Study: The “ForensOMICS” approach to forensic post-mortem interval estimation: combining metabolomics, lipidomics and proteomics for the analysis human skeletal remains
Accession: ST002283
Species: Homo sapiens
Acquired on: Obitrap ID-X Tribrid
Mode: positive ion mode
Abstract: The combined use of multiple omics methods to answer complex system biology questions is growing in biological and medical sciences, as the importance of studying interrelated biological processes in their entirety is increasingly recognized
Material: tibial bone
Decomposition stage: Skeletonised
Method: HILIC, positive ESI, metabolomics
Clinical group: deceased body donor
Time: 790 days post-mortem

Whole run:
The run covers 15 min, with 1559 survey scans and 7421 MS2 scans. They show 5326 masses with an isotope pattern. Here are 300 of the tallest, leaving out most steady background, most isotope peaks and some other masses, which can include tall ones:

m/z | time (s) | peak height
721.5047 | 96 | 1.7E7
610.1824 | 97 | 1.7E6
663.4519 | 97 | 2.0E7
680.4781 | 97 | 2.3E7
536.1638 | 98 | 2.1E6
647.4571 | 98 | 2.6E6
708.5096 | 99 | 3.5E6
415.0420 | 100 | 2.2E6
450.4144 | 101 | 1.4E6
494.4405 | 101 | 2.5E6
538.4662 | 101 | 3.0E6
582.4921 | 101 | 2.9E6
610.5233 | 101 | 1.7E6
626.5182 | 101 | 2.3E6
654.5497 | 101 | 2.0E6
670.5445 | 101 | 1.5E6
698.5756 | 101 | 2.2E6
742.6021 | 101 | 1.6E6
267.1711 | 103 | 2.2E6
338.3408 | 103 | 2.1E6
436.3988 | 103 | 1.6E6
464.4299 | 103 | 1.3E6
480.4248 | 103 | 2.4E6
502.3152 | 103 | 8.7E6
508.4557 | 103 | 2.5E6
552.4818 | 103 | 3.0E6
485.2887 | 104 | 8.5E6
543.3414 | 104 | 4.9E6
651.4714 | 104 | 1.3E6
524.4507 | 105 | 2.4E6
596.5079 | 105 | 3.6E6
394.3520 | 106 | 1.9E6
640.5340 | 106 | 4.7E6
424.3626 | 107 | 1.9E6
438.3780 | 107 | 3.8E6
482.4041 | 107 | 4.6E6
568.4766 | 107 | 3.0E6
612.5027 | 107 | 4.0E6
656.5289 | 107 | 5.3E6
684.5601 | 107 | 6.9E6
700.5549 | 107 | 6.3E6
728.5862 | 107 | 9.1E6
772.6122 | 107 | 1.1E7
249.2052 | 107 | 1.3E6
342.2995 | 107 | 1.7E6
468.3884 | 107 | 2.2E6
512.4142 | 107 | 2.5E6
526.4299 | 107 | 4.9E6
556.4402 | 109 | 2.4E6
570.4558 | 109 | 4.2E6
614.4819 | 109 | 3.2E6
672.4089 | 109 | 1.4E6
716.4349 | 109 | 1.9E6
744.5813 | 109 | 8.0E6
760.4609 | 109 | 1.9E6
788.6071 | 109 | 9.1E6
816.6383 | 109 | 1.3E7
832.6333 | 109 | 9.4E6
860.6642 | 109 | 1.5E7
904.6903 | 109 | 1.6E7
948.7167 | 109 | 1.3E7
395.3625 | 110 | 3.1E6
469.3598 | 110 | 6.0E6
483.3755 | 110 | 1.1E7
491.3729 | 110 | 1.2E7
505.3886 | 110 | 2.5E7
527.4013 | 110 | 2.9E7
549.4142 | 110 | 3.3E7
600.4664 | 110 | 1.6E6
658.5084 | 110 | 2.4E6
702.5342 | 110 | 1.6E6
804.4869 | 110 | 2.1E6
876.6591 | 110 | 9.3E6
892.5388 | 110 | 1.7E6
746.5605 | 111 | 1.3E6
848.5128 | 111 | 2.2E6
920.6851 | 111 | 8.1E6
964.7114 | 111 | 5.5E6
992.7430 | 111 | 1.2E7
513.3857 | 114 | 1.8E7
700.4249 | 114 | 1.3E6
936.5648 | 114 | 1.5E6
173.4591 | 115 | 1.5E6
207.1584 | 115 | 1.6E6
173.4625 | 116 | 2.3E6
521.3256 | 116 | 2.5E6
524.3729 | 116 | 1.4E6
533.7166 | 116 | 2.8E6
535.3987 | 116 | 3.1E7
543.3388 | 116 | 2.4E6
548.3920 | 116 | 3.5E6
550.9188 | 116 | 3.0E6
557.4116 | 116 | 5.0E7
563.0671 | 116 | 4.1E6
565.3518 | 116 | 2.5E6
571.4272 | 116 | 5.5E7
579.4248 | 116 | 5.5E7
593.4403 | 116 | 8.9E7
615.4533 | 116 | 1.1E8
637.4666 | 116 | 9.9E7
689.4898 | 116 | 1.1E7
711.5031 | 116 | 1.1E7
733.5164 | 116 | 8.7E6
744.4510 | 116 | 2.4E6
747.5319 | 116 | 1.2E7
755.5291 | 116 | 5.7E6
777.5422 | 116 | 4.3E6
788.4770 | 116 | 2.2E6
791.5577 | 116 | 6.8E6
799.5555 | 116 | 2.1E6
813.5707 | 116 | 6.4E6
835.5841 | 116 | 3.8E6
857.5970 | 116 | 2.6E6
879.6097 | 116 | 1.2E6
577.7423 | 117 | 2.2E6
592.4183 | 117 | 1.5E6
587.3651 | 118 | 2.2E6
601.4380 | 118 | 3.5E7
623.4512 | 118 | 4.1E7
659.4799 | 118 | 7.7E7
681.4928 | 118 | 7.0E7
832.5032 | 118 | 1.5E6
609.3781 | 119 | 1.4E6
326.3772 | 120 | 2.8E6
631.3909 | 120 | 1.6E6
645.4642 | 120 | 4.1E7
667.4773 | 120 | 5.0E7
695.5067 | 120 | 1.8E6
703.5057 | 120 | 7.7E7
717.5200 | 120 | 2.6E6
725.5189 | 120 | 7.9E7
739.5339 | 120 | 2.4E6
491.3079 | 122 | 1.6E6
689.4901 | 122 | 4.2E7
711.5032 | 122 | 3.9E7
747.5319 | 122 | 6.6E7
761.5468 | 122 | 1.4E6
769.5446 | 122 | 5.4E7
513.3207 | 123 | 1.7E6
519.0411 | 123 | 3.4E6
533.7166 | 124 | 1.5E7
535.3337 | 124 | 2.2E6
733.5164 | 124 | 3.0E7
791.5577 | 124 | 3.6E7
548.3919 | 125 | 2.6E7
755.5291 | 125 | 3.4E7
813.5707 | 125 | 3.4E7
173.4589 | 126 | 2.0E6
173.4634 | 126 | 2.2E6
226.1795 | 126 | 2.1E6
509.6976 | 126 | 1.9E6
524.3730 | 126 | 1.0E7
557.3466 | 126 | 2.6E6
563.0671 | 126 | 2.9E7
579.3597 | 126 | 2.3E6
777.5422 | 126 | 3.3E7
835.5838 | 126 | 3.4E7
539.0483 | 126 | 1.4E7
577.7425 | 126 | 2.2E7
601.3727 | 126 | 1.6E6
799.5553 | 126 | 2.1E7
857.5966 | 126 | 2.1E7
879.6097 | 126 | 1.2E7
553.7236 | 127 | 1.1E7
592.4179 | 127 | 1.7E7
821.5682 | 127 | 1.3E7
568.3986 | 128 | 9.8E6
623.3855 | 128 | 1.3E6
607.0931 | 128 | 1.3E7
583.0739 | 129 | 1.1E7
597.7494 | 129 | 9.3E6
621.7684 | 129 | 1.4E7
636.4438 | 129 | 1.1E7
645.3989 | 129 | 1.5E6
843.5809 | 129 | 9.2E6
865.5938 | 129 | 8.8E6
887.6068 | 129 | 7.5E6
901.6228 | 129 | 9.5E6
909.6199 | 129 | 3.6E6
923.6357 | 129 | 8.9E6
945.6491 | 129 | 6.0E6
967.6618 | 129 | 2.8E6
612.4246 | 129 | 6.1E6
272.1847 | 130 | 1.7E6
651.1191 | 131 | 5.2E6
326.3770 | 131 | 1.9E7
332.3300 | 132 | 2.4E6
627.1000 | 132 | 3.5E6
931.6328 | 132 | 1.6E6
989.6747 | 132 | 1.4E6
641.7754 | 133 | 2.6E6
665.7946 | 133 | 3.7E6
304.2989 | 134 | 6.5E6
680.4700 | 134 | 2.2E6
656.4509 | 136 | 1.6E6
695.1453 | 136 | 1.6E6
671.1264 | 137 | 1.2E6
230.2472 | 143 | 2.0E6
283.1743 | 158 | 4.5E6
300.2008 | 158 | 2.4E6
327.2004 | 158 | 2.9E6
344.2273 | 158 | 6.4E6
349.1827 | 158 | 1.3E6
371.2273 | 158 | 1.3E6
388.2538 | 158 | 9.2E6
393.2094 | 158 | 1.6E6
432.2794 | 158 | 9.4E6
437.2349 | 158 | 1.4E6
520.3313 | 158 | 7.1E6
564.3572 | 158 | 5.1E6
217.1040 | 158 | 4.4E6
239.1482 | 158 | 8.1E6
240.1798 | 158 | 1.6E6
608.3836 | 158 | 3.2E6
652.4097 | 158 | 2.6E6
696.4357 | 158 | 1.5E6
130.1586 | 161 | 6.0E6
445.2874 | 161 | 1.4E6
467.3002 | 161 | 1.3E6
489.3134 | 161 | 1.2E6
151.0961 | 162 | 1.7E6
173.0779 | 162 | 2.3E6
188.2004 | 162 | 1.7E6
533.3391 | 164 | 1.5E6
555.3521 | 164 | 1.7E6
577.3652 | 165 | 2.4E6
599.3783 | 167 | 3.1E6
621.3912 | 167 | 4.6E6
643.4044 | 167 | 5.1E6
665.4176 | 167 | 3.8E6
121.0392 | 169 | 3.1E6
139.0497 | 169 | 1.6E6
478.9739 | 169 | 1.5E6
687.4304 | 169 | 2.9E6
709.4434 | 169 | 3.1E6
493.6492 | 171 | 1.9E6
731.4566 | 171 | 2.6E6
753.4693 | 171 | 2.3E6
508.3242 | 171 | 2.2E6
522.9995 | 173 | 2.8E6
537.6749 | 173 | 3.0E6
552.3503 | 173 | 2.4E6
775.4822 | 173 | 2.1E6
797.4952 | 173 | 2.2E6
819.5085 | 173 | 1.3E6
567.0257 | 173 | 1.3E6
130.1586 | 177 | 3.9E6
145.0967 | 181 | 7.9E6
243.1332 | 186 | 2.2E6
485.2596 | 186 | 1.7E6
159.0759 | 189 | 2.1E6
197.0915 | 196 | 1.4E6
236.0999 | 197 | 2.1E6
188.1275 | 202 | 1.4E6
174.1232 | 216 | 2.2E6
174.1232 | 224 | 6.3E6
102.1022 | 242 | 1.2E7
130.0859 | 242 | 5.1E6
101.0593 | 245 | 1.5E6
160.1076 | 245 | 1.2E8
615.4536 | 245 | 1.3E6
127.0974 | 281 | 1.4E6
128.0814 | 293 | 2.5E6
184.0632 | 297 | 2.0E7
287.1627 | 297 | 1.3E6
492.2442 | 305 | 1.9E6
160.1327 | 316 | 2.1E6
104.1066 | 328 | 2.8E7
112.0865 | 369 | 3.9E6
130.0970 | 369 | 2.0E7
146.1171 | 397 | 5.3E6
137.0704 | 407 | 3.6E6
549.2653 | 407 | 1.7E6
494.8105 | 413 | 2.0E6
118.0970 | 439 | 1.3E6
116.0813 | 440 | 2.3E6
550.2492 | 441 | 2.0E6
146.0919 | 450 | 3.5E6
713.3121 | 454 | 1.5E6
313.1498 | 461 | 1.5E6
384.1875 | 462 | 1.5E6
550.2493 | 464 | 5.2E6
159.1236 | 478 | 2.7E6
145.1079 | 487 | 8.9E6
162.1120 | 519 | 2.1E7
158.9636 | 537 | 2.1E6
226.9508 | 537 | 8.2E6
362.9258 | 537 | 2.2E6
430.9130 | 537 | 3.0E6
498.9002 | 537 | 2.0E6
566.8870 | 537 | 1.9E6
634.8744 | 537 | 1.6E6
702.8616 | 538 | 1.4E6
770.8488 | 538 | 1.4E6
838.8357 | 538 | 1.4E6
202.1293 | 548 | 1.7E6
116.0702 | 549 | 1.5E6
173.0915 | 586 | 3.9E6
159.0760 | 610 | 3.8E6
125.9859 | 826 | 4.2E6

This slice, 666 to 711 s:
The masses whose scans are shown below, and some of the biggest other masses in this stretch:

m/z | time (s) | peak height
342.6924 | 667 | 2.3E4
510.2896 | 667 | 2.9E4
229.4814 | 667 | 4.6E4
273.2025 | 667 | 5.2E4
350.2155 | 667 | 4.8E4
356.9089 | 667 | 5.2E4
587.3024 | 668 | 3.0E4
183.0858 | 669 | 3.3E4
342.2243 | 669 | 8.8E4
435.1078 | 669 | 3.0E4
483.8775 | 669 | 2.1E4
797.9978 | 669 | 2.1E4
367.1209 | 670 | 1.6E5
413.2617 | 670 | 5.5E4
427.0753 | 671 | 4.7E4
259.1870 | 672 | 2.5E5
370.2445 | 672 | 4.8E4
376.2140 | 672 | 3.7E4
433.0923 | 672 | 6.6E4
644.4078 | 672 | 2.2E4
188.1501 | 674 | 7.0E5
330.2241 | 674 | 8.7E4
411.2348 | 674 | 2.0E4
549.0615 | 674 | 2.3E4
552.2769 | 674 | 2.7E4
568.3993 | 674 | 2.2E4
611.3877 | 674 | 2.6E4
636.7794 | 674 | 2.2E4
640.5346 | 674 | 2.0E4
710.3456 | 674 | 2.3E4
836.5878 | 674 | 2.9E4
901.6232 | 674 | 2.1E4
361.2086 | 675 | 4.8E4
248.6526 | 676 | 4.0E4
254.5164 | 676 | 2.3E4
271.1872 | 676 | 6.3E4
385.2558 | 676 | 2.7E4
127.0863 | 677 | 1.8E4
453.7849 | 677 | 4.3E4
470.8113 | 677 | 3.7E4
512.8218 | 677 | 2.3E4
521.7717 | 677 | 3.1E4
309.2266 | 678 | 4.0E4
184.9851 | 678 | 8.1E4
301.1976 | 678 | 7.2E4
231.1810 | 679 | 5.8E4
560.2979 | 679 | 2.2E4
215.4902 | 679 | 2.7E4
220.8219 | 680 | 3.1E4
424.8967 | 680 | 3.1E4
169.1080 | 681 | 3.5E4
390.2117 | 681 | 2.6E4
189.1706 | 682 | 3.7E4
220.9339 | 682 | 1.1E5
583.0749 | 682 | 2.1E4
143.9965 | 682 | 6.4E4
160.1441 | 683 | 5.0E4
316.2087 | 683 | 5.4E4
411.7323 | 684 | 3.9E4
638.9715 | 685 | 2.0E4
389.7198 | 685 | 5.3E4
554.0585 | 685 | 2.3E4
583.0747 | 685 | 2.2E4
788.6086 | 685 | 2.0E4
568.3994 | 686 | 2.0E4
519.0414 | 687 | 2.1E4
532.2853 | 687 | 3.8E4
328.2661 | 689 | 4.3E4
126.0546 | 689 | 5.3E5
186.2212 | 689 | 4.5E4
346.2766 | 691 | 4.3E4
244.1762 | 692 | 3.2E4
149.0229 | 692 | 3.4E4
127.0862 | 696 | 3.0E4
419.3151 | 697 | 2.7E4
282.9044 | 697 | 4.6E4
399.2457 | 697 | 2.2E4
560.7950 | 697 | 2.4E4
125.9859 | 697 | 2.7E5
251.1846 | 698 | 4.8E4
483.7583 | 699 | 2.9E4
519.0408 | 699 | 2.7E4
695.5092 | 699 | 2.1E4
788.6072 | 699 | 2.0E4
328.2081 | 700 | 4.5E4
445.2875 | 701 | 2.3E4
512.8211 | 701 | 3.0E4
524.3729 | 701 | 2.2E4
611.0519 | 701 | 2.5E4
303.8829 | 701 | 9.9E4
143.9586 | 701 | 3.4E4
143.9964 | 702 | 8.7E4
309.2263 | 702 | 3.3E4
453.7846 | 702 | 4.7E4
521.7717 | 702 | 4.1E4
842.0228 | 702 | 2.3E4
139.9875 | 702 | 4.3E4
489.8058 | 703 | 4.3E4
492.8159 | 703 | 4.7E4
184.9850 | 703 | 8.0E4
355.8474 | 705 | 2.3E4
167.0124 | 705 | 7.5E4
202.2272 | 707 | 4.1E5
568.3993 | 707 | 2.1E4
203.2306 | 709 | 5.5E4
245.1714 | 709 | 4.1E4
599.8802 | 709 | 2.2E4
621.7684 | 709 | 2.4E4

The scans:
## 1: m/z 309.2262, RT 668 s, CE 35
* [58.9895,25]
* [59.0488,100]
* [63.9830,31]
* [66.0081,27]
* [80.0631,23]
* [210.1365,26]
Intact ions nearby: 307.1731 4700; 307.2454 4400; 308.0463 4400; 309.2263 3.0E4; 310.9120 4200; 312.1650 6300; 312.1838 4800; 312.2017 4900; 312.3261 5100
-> [M+H]+ of C15H32O6; a weak lead is PPG (5), CC(O)COC(C)COC(C)COC(C)COC(C)CO or something close to it.

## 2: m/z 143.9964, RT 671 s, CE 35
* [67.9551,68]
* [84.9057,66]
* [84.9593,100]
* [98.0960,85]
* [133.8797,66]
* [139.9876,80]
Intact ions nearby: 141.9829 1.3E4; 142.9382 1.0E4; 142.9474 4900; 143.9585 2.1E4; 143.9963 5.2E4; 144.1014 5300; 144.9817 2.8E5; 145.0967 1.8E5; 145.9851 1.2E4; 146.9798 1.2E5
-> Likely inorganic or metal-containing ion. (p = 0.65)

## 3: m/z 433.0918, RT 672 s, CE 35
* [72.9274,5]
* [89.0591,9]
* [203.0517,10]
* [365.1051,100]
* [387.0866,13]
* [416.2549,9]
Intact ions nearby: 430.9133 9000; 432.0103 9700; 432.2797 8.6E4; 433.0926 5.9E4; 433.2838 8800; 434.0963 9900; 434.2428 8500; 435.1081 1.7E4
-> Neutral losses: CH2O2 to 387.0866.

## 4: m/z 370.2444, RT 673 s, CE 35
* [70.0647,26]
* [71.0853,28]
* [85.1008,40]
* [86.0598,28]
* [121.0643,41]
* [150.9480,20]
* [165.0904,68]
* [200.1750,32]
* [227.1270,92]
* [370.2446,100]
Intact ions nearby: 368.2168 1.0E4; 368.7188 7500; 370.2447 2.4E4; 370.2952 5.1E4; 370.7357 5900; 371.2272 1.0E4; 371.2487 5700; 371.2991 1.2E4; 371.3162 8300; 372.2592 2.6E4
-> No annotation. The spectrum may be mixed.

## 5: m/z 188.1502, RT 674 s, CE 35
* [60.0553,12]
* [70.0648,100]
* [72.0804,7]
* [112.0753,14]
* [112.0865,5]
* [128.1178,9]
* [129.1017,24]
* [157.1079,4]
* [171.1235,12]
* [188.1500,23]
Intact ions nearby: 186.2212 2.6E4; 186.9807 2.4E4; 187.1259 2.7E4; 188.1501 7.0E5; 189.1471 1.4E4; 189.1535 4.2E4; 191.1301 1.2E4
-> Tentatively 2-amino-5-(diaminomethylideneamino)-N-methylpentanamide, CNC(=O)C(N)CCCN=C(N)N (C7H17N5O, [M+H]+). (p = 0.63). Class: Carboxylic acids and derivatives.
Structure candidates for C7H17N5O [M+H]+, most likely first:
- 2-amino-5-(diaminomethylideneamino)-N-methylpentanamide, CNC(=O)C(N)CCCN=C(N)N (0.63)
- none of these (0.37)
Fragment ions:
- 188.1500 C7H18N5O+ (precursor)
- 171.1235 C7H15N4O+
- 129.1017 C6H13N2O+
- 128.1178 C6H14N3+
- 112.0865 C5H10N3+
- 72.0804 C4H10N+
- 70.0648 C4H8N+

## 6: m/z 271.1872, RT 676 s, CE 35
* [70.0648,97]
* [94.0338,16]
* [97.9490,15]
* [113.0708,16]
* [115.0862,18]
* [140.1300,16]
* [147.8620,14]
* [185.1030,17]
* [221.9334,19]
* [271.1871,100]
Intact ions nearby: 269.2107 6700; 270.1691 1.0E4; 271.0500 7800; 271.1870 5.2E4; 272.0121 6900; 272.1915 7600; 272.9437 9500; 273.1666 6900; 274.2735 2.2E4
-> Ion C11H23N6O2+, likely [M+H]+ of C11H22N6O2; structure open. (p = 0.90). Class: Carboxylic acids and derivatives. This scan alone may not settle the call.
Fragment ions:
- 271.1871 C11H23N6O2+ (precursor)
- 185.1030 C7H13N4O2+
- 115.0862 C5H11N2O+
- 113.0708 C5H9N2O+
- 70.0648 C4H8N+

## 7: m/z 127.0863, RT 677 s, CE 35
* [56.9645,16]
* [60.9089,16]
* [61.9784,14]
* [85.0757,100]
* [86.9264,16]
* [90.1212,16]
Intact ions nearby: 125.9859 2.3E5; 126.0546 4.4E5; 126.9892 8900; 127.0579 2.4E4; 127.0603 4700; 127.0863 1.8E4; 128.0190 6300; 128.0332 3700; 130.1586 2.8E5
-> Ion C6H11N2O+, likely [M+H]+ of C6H10N2O; structure open. (p = 0.88) The spectrum may be mixed.
Fragment ions:
- 85.0757 C4H9N2+

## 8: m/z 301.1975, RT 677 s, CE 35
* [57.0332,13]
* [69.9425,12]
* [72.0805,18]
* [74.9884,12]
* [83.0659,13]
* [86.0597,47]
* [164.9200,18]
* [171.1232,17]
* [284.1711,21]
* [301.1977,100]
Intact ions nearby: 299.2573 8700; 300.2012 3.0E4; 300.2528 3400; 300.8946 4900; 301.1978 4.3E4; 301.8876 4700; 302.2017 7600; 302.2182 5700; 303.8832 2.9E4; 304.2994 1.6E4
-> Ion C12H25N6O3+, likely [M+H]+ of C12H24N6O3; structure open. (p = 0.92). Class: Carboxylic acids and derivatives. This scan alone may not settle the call.
Structure candidates for C12H24N6O3 [M+H]+, most likely first:
- N=C(N)NCCCCNC(=O)CNC(=O)C1CC(O)CN1 (in silico) (0.17)
- none of these (0.83)
Fragment ions:
- 301.1977 C12H25N6O3+ (precursor)
- 284.1711 C12H22N5O3+
- 171.1232 C7H15N4O+
- 86.0597 C4H8NO+
- 72.0805 C4H10N+
- 57.0332 C3H5O+

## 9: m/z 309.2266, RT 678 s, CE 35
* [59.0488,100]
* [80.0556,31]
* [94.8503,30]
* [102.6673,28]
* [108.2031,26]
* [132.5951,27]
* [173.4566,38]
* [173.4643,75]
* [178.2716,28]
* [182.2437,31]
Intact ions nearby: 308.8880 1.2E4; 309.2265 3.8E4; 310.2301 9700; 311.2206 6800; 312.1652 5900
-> Ion formula probably C15H33O6+. This scan alone may not settle the call. Much of the strong signal is not assigned to this ion.

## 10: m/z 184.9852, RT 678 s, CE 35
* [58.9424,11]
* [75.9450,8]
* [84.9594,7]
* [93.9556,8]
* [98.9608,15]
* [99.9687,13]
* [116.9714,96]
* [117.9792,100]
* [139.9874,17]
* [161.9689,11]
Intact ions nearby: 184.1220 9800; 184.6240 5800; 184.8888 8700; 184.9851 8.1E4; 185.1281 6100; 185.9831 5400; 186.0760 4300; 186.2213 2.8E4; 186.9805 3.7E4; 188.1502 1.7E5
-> Likely inorganic or metal-containing ion. (p = 0.80)

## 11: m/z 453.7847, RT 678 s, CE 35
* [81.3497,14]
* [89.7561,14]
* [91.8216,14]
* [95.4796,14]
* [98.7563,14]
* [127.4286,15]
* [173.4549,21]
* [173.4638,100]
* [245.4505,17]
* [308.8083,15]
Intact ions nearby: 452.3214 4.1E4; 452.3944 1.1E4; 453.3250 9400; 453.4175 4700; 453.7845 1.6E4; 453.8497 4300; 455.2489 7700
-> Likely inorganic or metal-containing ion. This scan alone may not settle the call. (p = 0.78) The spectrum may be mixed.

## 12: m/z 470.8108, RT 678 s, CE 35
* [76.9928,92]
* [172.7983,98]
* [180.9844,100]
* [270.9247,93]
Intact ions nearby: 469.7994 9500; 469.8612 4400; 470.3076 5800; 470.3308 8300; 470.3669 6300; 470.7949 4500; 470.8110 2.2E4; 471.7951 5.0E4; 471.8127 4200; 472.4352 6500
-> Likely inorganic or metal-containing ion. (p = 0.65) The spectrum may be mixed.

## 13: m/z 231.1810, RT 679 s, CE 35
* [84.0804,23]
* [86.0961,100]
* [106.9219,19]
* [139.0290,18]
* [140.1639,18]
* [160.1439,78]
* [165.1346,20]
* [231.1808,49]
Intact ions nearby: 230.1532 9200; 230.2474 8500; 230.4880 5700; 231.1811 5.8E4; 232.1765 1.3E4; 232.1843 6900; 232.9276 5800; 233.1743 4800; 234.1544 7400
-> Ion C10H23N4O2+, likely [M+H]+ of C10H22N4O2; structure open. (p = 0.81). Class: Carboxylic acids and derivatives.
Fragment ions:
- 231.1808 C10H23N4O2+ (precursor)
- 165.1346 C5H17N4O2+
- 160.1439 C7H18N3O+
- 86.0961 C5H12N+
- 84.0804 C5H10N+

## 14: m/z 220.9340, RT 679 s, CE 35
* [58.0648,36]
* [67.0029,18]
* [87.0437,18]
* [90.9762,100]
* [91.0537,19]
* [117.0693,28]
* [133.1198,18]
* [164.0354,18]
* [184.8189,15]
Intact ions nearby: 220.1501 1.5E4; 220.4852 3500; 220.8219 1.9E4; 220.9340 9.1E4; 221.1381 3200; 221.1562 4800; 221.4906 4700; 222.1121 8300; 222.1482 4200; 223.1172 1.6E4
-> No annotation.

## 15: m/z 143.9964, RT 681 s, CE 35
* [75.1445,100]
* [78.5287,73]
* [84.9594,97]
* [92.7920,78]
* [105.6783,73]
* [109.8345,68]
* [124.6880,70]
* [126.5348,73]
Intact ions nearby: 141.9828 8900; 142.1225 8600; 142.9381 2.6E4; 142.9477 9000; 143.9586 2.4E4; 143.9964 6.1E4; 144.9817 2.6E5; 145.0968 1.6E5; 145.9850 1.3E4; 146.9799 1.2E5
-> Likely inorganic or metal-containing ion. This scan alone may not settle the call. (p = 0.78)

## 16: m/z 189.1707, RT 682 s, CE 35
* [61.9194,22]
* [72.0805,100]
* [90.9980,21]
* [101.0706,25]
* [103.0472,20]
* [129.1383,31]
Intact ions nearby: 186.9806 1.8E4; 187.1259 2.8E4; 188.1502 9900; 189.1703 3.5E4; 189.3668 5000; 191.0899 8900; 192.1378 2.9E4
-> Tentatively 3-(4-aminobutylamino)propylurea, NCCCCNCCCNC(N)=O (C8H20N4O, [M+H]+). (p = 0.64).
Structure candidates for C8H20N4O [M+H]+, most likely first:
- 3-(4-aminobutylamino)propylurea, NCCCCNCCCNC(N)=O (0.64)
- 4-(3-aminopropylamino)butylurea, NCCCNCCCCNC(N)=O (in silico) (0.03)
- none of these (0.33)
Fragment ions:
- 129.1383 C7H17N2+
- 101.0706 C4H9N2O+
- 72.0805 C4H10N+

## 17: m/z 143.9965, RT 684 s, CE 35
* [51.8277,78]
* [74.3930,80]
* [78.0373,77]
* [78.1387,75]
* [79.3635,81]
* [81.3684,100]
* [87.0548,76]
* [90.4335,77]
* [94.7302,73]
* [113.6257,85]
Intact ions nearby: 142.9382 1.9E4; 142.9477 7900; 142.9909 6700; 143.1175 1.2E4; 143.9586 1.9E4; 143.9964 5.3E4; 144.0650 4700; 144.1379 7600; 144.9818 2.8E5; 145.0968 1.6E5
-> Likely inorganic or metal-containing ion. This scan alone may not settle the call. (p = 0.78)

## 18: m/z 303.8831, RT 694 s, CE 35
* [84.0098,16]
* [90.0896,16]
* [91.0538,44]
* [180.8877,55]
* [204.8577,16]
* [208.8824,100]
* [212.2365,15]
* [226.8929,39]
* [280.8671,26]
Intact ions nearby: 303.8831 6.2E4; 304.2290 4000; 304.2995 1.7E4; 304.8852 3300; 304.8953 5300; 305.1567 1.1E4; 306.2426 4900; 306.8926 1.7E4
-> Likely inorganic or metal-containing ion. (p = 0.80)

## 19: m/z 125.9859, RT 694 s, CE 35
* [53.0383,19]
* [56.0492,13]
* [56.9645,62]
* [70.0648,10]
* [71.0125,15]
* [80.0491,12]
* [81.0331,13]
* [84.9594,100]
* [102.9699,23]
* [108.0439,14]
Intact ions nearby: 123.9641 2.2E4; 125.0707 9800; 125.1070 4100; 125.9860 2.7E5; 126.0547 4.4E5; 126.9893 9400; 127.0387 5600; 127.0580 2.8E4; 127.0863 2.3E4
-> Reads as calcium adduct ion (CaC3H4NO2+). (p = 0.65) The spectrum may be mixed.

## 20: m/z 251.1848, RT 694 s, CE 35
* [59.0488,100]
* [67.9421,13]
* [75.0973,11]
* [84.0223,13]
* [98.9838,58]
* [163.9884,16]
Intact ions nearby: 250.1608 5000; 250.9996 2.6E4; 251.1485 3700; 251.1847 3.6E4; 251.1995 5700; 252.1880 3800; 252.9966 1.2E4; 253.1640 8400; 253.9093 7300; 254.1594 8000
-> Ion formula C12H27O5+; adduct and structure open. This scan alone may not settle the call. Much of the strong signal is not assigned to this ion.

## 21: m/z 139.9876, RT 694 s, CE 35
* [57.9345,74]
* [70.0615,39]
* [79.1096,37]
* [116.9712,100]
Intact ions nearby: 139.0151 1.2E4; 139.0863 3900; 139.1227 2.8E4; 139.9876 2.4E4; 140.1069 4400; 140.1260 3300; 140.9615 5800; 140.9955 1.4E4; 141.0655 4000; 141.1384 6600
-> Likely inorganic or metal-containing ion. (p = 0.65)

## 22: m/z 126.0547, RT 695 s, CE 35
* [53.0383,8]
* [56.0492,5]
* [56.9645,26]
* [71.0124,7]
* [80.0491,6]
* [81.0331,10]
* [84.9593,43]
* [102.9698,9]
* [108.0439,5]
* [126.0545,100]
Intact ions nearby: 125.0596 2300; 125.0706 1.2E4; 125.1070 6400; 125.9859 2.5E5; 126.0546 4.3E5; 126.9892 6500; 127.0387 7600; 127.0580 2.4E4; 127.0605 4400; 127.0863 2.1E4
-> Ion C6H8NO2+, likely [M+H]+ of C6H7NO2; structure open.

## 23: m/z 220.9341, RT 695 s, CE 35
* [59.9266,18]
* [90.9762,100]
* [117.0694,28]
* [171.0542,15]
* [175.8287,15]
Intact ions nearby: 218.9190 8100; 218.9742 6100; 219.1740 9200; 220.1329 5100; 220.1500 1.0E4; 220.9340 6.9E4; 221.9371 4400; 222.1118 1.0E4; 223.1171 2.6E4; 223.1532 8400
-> Likely inorganic or metal-containing ion. (p = 0.65)

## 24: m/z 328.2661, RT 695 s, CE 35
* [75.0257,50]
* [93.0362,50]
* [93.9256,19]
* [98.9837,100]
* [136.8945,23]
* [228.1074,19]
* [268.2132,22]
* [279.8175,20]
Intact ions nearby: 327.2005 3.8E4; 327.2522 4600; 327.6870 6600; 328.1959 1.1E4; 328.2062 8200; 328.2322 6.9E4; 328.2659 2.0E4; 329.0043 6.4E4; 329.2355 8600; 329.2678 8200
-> Ion formula probably C19H38NOS+. This ion alone may not settle the call. Much of the strong signal is not assigned to this ion. The spectrum may be mixed.

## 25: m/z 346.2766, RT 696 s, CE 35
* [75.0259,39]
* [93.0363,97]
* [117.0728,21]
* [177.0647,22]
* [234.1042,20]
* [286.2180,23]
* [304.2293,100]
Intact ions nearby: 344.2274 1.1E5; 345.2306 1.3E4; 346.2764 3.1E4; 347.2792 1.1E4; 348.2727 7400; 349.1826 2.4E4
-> Ion formula probably C19H40NO2S+. This scan alone may not settle the call. (p = 0.78).
Fragment ions:
- 304.2293 C16H34NO2S+
- 286.2180 C16H32NOS+
- 117.0728 C6H13S+
- 93.0363 C3H9OS+
- 75.0259 C3H7S+

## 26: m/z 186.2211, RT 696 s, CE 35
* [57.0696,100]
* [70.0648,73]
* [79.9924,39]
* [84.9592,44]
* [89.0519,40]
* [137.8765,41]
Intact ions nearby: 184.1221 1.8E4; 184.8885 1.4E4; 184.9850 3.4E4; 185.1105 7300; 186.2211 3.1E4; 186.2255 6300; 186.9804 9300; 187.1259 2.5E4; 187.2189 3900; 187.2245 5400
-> Ion formula probably C12H28N+.

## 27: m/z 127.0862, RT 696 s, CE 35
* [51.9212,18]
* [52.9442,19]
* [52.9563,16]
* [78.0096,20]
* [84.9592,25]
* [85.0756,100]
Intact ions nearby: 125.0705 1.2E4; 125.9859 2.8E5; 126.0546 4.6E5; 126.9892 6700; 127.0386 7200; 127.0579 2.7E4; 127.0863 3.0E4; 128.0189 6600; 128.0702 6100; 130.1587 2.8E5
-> Ion C6H11N2O+, likely [M+H]+ of C6H10N2O; structure open. (p = 0.88) The spectrum may be mixed.
Fragment ions:
- 85.0756 C4H9N2+

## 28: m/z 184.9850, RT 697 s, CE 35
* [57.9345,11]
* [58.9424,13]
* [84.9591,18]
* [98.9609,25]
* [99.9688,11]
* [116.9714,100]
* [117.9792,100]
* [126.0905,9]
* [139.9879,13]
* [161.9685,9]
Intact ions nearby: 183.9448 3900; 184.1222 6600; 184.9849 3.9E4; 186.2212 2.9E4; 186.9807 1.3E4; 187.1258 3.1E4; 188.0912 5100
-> Likely inorganic or metal-containing ion. (p = 0.80)

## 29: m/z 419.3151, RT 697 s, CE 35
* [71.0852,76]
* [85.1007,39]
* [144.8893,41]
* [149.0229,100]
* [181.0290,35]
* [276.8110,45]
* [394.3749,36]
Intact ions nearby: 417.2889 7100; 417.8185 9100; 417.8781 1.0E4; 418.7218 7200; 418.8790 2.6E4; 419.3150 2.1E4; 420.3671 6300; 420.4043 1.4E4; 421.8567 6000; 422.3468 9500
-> Tentatively Maxacalcitol, C=C1C(=CC=C2CCCC3(C)C2CCC3C(C)OCCC(C)(C)O)CC(O)CC1O (C26H42O4, [M+H]+). (p = 0.61) Class: Benzene and substituted derivatives. The spectrum may be mixed.
Structure candidates for C26H42O4 [M+H]+, most likely first:
- Maxacalcitol, C=C1C(=CC=C2CCCC3(C)C2CCC3C(C)OCCC(C)(C)O)CC(O)CC1O (0.61)
- none of these (0.39)
Fragment ions:
- 149.0229 C8H5O3+
- 85.1007 C6H13+
- 71.0852 C5H11+

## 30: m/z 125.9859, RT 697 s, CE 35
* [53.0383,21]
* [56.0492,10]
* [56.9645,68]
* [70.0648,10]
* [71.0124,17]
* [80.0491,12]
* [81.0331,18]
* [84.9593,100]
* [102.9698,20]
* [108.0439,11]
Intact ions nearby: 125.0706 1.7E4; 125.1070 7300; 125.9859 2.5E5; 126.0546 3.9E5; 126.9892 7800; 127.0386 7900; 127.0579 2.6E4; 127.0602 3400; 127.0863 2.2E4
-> Reads as calcium adduct ion (CaC3H4NO2+). (p = 0.65) The spectrum may be mixed.

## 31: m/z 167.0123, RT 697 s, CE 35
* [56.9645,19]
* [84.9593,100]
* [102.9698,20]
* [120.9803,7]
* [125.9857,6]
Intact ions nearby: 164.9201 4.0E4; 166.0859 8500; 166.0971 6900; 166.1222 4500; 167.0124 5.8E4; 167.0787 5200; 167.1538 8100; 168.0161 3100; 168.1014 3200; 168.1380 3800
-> Likely inorganic or metal-containing ion. (p = 0.80)

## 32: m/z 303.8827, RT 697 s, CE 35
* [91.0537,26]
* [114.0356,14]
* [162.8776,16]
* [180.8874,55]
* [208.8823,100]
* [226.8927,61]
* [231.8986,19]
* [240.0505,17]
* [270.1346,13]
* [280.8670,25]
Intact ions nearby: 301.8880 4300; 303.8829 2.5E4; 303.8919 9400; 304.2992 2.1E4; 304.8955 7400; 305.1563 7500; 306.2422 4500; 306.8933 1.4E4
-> Likely inorganic or metal-containing ion. (p = 0.80) The spectrum may be mixed.

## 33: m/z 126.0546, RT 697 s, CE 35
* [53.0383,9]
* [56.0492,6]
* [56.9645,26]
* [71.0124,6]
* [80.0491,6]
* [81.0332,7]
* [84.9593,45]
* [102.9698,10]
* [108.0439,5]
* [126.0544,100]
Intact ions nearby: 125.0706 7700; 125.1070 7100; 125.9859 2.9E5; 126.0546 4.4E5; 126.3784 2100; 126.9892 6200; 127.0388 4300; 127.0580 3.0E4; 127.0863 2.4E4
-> Ion C6H8NO2+, likely [M+H]+ of C6H7NO2; structure open.

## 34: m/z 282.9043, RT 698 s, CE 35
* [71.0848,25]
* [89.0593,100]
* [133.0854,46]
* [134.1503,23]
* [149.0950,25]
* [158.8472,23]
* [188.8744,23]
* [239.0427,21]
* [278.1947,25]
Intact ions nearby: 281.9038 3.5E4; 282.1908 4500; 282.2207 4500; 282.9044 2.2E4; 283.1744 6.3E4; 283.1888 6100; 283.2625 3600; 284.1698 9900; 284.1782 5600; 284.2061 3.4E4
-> Not annotated. The spectrum may be mixed.

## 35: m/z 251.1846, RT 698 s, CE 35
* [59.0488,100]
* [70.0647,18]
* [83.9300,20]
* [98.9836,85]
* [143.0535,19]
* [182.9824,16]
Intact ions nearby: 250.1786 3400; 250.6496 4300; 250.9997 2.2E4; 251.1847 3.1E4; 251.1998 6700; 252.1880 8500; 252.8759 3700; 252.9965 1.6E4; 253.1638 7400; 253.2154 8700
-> No annotation. The spectrum may be mixed.

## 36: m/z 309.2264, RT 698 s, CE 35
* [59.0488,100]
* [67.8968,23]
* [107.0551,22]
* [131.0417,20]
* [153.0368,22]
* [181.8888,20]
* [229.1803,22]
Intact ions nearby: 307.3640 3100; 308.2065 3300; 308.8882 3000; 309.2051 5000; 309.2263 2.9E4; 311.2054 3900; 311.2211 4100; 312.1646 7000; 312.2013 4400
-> Ion formula C15H33O6+; adduct and structure open. This scan alone may not settle the call.

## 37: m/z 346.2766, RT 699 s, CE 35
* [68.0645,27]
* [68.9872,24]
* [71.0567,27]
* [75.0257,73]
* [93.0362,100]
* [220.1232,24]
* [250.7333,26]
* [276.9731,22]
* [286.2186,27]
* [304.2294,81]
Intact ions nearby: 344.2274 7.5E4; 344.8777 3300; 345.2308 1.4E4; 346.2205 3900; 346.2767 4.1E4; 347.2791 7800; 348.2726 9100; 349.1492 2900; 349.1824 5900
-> Ion formula probably C19H40NO2S+. This scan alone may not settle the call. (p = 0.78).
Fragment ions:
- 304.2294 C16H34NO2S+
- 286.2186 C16H32NOS+
- 93.0362 C3H9OS+
- 75.0257 C3H7S+

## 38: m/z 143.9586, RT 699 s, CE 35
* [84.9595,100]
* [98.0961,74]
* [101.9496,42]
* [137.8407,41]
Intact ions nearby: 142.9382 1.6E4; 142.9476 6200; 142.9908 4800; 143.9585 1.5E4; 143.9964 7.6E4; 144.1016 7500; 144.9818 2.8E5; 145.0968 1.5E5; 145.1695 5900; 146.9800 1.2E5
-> Likely inorganic or metal-containing ion. (p = 0.65) The spectrum may be mixed.

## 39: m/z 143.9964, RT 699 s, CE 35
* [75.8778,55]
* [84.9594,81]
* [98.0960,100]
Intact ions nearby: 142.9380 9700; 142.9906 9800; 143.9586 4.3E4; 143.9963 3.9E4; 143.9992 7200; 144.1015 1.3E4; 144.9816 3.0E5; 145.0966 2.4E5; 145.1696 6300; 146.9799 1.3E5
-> Likely inorganic or metal-containing ion. This scan alone may not settle the call. (p = 0.78) The spectrum may be mixed.

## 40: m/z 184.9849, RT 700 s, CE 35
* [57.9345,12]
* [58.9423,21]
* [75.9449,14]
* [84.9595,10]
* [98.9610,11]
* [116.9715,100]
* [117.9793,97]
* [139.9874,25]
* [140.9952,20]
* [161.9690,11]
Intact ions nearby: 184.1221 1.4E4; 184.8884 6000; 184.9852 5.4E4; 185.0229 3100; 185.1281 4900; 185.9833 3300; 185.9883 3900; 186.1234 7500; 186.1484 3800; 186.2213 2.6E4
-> Likely inorganic or metal-containing ion. (p = 0.80)

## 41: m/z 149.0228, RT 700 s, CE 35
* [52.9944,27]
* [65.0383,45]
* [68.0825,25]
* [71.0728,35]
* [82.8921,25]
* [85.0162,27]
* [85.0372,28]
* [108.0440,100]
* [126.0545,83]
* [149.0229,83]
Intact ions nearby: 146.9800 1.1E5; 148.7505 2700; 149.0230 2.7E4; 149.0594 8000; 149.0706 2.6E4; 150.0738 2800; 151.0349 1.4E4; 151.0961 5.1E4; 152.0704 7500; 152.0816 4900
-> Ion formula probably C8H5O3+. Much of the strong signal is not assigned to this ion. The spectrum may be mixed.

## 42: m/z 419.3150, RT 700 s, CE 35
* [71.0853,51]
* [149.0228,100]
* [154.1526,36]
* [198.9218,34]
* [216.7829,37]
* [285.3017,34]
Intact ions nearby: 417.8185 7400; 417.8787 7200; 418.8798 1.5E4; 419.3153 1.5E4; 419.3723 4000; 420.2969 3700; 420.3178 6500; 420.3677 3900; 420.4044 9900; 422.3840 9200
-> Ion formula C26H43O4+; adduct and structure open. (p = 0.96) Class: Benzene and substituted derivatives. This scan alone may not settle the call. The spectrum may be mixed.
Structure candidates for C26H42O4 [M+H]+, most likely first:
- Diisononyl phthalate, CC(C)CCCCCCOC(=O)c1ccccc1C(=O)OCCCCCCC(C)C (0.27)
- Maxacalcitol, C=C1C(=CC=C2CCCC3(C)C2CCC3C(C)OCCC(C)(C)O)CC(O)CC1O (0.04)
- Octyl decyl phthalate, CCCCCCCCCCOC(=O)c1ccccc1C(=O)OCCCCCCCC (0.04)
- none of these (0.65)
Fragment ions:
- 149.0228 C8H5O3+
- 71.0853 C5H11+

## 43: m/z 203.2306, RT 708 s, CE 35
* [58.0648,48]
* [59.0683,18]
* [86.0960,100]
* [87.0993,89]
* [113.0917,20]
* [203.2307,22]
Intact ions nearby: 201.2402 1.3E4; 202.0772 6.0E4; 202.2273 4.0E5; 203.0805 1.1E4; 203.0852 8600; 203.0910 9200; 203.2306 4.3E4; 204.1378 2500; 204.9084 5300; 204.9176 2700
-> Tentatively 2,6,10-Trimethyl-2,6,10-triazaundecane, CN(C)CCCN(C)CCCN(C)C (C11H27N3, [M+H]+). The selected precursor is its M+1 isotope peak. (p = 0.57)

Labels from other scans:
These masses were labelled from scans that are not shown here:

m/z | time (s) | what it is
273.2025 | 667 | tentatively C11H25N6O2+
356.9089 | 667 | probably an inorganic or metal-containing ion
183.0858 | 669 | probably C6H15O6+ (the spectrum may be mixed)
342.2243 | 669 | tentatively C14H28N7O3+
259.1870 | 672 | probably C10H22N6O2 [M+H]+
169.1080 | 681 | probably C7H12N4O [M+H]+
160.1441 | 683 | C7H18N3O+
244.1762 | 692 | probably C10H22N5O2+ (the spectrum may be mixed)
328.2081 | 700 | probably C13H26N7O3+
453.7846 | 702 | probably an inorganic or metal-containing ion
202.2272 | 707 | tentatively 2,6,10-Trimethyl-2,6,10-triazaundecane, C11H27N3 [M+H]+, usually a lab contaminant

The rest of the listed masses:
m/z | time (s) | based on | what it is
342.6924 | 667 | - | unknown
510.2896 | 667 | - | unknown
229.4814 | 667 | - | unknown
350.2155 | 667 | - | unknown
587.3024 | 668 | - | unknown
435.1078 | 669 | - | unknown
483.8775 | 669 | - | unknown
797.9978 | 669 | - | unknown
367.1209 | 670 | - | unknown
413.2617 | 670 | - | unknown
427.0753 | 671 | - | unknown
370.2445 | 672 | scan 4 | unknown
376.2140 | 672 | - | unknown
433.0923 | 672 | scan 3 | unknown
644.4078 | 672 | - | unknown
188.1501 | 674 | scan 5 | tentatively 2-amino-5-(diaminomethylideneamino)-N-methylpentanamide, C7H17N5O [M+H]+
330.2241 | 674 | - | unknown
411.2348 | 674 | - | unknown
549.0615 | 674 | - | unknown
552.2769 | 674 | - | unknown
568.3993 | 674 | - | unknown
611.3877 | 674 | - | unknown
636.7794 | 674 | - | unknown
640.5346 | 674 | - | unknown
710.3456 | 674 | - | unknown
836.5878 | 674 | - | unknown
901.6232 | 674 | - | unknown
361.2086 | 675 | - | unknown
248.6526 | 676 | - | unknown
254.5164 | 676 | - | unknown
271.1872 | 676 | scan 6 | probably C11H22N6O2 [M+H]+
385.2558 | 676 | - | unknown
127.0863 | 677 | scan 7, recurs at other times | probably C6H10N2O [M+H]+ (the spectrum may be mixed) (perhaps background, or a peak's tail)
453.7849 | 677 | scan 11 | probably an inorganic or metal-containing ion
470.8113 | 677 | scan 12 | probably an inorganic or metal-containing ion
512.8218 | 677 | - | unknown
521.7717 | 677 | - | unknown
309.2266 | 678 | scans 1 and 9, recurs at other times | tentatively PPG (5) or an isomer, C15H32O6 [M+H]+, usually a lab contaminant (perhaps background, or a peak's tail)
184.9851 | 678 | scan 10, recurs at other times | probably an inorganic or metal-containing ion (perhaps background, or a peak's tail)
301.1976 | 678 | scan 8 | probably C12H24N6O3 [M+H]+
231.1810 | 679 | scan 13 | probably C10H22N4O2 [M+H]+
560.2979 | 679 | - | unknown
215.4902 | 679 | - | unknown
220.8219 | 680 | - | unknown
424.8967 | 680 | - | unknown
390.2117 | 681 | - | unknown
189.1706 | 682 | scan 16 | tentatively 3-(4-aminobutylamino)propylurea, C8H20N4O [M+H]+
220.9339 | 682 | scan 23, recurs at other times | probably an inorganic or metal-containing ion (perhaps background, or a peak's tail)
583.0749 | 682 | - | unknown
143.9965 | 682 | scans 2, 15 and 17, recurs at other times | probably an inorganic or metal-containing ion (perhaps background, or a peak's tail)
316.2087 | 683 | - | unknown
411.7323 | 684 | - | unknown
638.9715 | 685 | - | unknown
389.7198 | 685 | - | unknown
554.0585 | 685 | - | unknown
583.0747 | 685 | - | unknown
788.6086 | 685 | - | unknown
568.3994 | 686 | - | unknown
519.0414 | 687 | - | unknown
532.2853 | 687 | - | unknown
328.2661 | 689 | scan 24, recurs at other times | tentatively C19H38NOS+ (the spectrum may be mixed) (perhaps background, or a peak's tail)
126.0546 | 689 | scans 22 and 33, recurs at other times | probably C6H7NO2 [M+H]+ (perhaps background, or a peak's tail)
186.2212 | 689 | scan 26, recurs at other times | tentatively C12H28N+ (perhaps background, or a peak's tail)
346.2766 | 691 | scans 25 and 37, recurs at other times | tentatively C19H40NO2S+ (perhaps background, or a peak's tail)
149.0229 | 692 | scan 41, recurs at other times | tentatively C8H5O3+ (the spectrum may be mixed) (perhaps background, or a peak's tail)
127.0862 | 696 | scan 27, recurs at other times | probably C6H10N2O [M+H]+ (the spectrum may be mixed) (perhaps background, or a peak's tail)
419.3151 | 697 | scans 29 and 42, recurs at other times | tentatively Maxacalcitol, C26H42O4 [M+H]+ (the spectrum may be mixed) (perhaps background, or a peak's tail)
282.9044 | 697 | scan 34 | unknown
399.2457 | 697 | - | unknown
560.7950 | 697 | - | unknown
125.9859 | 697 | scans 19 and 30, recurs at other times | probably a calcium adduct ion (perhaps background, or a peak's tail)
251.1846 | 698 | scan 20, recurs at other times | probably C12H27O5+ (the spectrum may be mixed) (perhaps background, or a peak's tail)
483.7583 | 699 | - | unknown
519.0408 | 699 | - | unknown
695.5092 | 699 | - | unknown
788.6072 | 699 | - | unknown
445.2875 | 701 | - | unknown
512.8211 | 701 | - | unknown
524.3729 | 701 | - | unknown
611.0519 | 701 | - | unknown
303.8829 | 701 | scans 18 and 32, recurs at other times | probably an inorganic or metal-containing ion (perhaps background, or a peak's tail)
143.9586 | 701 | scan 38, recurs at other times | probably an inorganic or metal-containing ion (perhaps background, or a peak's tail)
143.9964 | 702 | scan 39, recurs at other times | probably an inorganic or metal-containing ion (perhaps background, or a peak's tail)
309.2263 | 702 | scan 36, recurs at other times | probably C15H33O6+ (perhaps background, or a peak's tail)
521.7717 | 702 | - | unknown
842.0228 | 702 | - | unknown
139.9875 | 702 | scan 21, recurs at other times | probably an inorganic or metal-containing ion (perhaps background, or a peak's tail)
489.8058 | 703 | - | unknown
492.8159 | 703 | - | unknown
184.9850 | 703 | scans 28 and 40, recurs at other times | probably an inorganic or metal-containing ion (perhaps background, or a peak's tail)
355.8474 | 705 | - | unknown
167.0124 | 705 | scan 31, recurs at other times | probably an inorganic or metal-containing ion (perhaps background, or a peak's tail)
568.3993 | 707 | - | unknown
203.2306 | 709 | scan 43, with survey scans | probably an isotope peak of 202.2272
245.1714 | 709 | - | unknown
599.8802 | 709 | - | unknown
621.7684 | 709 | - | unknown